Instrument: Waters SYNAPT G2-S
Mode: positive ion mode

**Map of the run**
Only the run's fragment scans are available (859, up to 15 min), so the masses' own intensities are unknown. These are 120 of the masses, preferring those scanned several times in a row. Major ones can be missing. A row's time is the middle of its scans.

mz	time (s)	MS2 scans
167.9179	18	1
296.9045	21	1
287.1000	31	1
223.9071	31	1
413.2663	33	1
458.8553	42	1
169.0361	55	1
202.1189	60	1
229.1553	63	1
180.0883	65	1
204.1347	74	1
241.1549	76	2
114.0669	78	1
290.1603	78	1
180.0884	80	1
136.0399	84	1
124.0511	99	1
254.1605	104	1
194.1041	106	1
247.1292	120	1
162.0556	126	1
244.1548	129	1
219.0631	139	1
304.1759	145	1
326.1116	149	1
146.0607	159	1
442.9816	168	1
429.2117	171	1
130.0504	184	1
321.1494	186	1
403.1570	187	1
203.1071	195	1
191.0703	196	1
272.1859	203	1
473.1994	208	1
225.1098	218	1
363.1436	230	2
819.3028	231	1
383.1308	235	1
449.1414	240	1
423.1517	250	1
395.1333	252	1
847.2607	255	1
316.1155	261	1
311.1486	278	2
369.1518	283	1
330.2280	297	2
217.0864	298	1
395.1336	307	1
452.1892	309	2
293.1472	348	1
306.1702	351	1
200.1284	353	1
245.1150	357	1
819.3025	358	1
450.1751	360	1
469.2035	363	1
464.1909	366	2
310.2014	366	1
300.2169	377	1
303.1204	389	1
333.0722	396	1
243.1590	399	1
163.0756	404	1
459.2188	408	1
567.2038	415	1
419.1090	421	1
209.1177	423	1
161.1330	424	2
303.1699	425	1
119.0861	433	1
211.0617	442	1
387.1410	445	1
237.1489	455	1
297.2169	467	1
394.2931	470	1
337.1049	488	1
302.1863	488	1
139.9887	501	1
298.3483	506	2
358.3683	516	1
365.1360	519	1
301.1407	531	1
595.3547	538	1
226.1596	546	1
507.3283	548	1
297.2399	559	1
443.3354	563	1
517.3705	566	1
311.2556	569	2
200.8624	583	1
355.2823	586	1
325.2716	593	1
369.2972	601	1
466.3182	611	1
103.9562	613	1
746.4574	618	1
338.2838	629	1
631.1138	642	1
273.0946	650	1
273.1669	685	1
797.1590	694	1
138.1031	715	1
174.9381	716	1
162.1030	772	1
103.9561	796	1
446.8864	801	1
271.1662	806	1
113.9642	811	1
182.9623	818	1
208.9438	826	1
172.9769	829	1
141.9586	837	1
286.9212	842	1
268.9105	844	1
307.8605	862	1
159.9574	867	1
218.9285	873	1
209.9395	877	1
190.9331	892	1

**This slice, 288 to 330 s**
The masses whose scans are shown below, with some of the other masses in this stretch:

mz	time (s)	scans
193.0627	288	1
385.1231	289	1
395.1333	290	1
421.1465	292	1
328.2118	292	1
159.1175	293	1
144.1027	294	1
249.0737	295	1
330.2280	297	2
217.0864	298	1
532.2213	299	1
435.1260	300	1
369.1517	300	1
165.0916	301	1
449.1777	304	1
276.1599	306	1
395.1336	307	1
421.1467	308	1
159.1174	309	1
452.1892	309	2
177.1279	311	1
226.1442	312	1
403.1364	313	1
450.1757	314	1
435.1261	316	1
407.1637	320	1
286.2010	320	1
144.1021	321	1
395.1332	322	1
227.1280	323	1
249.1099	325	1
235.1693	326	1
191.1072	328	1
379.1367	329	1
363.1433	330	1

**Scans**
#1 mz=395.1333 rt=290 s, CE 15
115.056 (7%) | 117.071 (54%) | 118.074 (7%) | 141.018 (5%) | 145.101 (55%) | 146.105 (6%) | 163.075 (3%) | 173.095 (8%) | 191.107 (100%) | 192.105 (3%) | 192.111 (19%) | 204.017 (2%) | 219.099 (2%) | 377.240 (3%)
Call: Ion formula probably C19H23O9+.
Peak formulas, by exact mass:
  115.056 = C9H7+
  117.071 = C9H9+
  141.018 = C6H5O4+
  145.101 = C11H13+
  173.095 = C12H13O+
  191.107 = C12H15O2+

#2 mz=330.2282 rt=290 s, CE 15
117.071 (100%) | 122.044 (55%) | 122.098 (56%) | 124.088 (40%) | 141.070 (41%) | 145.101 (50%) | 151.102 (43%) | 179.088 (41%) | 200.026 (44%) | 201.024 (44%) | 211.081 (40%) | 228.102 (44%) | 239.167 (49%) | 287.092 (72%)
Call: Ion formula probably C17H32NO5+. A better scan would help confirm this. Much of the strong signal is not assigned to this ion.

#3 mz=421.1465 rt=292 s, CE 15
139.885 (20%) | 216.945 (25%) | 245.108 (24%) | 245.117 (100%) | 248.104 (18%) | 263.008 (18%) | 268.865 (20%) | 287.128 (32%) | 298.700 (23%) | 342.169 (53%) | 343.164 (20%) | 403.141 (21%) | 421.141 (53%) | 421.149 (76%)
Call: Ion formula probably C19H26NaO9+. A better scan would help confirm this.

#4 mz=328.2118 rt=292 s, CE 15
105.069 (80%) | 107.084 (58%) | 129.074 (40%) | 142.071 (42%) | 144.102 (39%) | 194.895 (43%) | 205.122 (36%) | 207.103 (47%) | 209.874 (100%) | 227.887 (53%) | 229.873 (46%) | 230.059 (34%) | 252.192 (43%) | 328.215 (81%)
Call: Not annotated.

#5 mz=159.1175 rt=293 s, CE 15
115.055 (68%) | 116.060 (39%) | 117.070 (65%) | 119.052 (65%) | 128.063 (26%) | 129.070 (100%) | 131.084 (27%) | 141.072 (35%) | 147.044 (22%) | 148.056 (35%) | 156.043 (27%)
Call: Ion formula probably C12H15+.
Peak formulas, by exact mass:
  115.055 = C9H7+
  117.070 = C9H9+
  129.070 = C10H9+
  131.084 = C10H11+

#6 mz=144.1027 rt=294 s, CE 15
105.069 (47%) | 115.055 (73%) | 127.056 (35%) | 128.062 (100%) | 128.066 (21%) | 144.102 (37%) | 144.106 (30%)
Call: Composition C7H14NO2+; not identified further. A better scan would help confirm this. Much of the strong signal is not assigned to this ion.

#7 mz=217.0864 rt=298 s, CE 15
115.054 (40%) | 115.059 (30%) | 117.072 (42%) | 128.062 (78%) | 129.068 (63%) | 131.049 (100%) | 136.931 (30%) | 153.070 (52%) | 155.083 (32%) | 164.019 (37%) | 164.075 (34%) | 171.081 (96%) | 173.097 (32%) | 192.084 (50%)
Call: Composition C13H13O3+; not identified further. Much of the strong signal is not assigned to this ion.

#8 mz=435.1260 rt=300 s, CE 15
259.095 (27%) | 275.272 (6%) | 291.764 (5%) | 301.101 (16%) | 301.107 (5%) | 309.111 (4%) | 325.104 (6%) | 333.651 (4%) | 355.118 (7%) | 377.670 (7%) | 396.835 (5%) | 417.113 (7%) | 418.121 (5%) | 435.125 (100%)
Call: Ion formula probably C19H24NaO10+.

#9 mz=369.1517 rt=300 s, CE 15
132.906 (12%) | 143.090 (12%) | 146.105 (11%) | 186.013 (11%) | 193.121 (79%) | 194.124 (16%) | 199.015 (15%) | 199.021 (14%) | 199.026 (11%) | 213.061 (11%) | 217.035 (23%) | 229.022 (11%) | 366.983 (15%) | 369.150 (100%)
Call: Ion formula probably C16H26NaO8+.
Peak formulas, by exact mass:
  193.121 = C10H18NaO2+
  199.021 = C6H8NaO6+
  213.061 = C6H13O8+
  217.035 = C8H9O7+
  369.150 = precursor

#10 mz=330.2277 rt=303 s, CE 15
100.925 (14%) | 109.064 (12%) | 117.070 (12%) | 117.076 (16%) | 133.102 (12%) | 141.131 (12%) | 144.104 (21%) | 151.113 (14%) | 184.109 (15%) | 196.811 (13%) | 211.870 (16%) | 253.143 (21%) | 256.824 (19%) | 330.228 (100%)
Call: Ion formula probably C17H32NO5+. A better scan would help confirm this. Much of the strong signal is not assigned to this ion.

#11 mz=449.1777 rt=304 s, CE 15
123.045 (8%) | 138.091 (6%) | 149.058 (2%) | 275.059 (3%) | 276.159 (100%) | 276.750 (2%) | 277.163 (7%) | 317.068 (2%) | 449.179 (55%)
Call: Low-mass fragments fit 123.045 C7H7O2+. Candidate ion formulas, none certain: C18H29N2O11+, score 0.12.

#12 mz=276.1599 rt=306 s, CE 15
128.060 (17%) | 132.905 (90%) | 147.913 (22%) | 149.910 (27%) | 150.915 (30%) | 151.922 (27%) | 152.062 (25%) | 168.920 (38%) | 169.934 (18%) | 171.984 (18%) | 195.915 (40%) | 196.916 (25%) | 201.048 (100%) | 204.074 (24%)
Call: Ion formula probably C16H22NO3+. A better scan would help confirm this. Much of the strong signal is not assigned to this ion.

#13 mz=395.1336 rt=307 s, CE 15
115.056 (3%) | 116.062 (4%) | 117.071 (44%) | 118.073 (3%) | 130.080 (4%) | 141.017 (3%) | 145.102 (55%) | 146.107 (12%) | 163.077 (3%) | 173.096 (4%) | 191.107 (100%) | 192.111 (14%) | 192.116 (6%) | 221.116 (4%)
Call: Ion formula probably C19H23O9+.
Peak formulas, by exact mass:
  117.071 = C9H9+
  145.102 = C11H13+
  173.096 = C12H13O+
  191.107 = C12H15O2+
  221.116 = C13H17O3+

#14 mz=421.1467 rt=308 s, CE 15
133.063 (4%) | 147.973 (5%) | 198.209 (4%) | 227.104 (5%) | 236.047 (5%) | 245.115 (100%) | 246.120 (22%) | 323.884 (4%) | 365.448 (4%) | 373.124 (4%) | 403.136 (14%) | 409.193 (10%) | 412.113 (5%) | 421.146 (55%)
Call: Ion formula probably C19H26NaO9+.
Peak formulas, by exact mass:
  227.104 = C13H16NaO2+
  245.115 = C13H18NaO3+
  403.136 = C19H24NaO8+
  421.146 = precursor

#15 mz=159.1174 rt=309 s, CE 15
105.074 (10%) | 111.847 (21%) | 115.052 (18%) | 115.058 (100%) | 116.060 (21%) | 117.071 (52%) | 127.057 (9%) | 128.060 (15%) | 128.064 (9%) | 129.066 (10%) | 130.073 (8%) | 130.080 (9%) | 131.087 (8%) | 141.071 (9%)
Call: Composition C12H15+; not identified further. This ion alone may not settle the call. Much of the strong signal is not assigned to this ion.

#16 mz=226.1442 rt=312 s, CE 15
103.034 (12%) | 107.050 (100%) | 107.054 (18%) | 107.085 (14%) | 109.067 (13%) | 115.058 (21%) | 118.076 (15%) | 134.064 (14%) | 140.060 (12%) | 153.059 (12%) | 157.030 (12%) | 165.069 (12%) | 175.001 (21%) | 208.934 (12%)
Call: Ion formula probably C12H20NO3+. Much of the strong signal is not assigned to this ion.

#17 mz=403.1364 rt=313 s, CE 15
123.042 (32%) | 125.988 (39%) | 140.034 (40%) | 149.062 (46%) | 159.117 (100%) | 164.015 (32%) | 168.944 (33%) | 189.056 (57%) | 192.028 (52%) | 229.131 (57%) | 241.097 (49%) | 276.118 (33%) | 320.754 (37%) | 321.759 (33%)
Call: Ion formula probably C19H24NaO8+. This ion alone may not settle the call. Much of the strong signal is not assigned to this ion.

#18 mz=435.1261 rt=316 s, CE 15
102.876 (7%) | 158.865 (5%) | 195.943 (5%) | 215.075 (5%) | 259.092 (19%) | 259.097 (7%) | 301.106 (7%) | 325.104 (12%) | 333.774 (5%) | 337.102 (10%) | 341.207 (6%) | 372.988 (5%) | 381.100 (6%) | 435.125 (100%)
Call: Losses from the precursor: C6H8O6 to 259.097, C6H8O6 to 259.092. Candidate ion formulas, none certain: C16H23N2O12+, score 0.08.

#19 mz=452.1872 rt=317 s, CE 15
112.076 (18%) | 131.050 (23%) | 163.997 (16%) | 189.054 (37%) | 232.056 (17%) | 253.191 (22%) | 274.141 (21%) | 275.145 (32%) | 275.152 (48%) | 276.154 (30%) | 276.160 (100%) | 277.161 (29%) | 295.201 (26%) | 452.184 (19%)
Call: Ion C22H30NO9+, likely [M+H]+ of C22H29NO9; structure open. A better scan would help confirm this.
Peak formulas, by exact mass:
  112.076 = C6H10NO+
  131.050 = C9H7O+
  189.054 = C11H9O3+
  275.145 = C20H19O+
  276.160 = C16H22NO3+

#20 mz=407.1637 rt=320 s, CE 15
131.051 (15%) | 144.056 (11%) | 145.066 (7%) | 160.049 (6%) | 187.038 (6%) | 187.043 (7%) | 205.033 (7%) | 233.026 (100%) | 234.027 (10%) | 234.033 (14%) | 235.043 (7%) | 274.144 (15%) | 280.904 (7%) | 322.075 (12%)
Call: Candidate ion formulas, none certain: C20H27N2O5S+, score 0.32.

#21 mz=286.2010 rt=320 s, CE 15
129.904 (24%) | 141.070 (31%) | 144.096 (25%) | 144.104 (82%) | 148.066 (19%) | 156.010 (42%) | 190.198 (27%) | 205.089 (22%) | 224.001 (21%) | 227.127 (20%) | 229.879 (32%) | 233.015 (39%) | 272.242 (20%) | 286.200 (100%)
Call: Ion formula probably C15H28NO4+. A better scan would help confirm this. Much of the strong signal is not assigned to this ion.

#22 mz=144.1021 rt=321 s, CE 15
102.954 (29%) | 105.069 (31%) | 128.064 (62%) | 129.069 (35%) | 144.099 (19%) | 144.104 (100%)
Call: Ion formula probably C7H14NO2+. Much of the strong signal is not assigned to this ion.

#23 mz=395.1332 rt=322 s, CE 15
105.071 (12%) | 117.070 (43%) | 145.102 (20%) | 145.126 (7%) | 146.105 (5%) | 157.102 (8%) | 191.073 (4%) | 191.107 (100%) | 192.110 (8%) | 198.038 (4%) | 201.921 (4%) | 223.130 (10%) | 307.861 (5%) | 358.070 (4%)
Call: Ion formula probably C19H23O9+. A better scan would help confirm this.
Peak formulas, by exact mass:
  105.071 = C8H9+
  117.070 = C9H9+
  145.102 = C11H13+
  157.102 = C12H13+
  191.107 = C12H15O2+

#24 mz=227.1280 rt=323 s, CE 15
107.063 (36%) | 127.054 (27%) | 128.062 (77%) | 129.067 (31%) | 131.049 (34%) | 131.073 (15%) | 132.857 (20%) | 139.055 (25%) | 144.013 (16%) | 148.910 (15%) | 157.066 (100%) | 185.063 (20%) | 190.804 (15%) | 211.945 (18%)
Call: Ion formula probably C12H19O4+. Possibly formed in the source. Much of the strong signal is not assigned to this ion.

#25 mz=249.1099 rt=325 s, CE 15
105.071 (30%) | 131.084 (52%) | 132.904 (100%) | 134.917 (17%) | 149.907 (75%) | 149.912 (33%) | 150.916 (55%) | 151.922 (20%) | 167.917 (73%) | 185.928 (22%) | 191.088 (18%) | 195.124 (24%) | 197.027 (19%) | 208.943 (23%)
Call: Low-mass fragments fit 105.071 C8H9+.

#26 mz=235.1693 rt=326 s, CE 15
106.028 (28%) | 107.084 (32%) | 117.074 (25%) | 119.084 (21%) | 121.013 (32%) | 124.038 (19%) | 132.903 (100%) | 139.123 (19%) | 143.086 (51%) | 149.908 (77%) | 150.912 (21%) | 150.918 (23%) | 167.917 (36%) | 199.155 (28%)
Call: Ion formula probably C15H23O2+. Much of the strong signal is not assigned to this ion.

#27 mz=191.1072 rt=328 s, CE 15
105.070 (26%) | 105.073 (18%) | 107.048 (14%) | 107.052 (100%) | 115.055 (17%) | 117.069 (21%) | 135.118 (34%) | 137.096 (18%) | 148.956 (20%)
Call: Ion formula probably C12H15O2+. Much of the strong signal is not assigned to this ion. The spectrum may be mixed.

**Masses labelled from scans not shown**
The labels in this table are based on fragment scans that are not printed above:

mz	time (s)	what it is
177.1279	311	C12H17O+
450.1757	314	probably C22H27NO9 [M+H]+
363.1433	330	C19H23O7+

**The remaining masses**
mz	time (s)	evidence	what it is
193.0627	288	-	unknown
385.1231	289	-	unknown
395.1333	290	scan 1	tentatively C19H23O9+
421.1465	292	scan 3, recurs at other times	tentatively C19H26NaO9+ (perhaps background, or a peak's tail)
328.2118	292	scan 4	unknown
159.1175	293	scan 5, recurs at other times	tentatively C12H15+ (perhaps background, or a peak's tail)
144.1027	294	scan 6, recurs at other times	probably C7H14NO2+ (the spectrum may be mixed) (perhaps background, or a peak's tail)
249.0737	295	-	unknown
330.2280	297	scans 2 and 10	tentatively C17H32NO5+ (the spectrum may be mixed)
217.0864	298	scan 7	probably C13H13O3+ (the spectrum may be mixed)
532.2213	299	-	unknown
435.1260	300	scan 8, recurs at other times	tentatively C19H24NaO10+ (perhaps background, or a peak's tail)
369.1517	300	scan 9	tentatively C16H26NaO8+
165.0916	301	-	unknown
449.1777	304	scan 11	unknown
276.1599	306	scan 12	tentatively C16H22NO3+ (the spectrum may be mixed)
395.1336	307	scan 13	tentatively C19H23O9+
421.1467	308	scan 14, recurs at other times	tentatively C19H26NaO9+ (perhaps background, or a peak's tail)
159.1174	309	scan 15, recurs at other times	probably C12H15+ (the spectrum may be mixed) (perhaps background, or a peak's tail)
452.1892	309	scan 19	probably C22H29NO9 [M+H]+
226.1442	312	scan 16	tentatively C12H20NO3+ (the spectrum may be mixed)
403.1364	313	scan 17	tentatively C19H24NaO8+ (the spectrum may be mixed)
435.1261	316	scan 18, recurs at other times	unknown (perhaps background, or a peak's tail)
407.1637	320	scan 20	unknown
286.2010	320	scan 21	tentatively C15H28NO4+ (the spectrum may be mixed)
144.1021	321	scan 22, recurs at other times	tentatively C7H14NO2+ (the spectrum may be mixed) (perhaps background, or a peak's tail)
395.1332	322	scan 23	tentatively C19H23O9+
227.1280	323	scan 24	tentatively C12H19O4+ (the spectrum may be mixed)
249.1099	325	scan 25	unknown
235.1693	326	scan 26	tentatively C15H23O2+ (the spectrum may be mixed)
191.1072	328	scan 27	tentatively C12H15O2+ (the spectrum may be mixed)
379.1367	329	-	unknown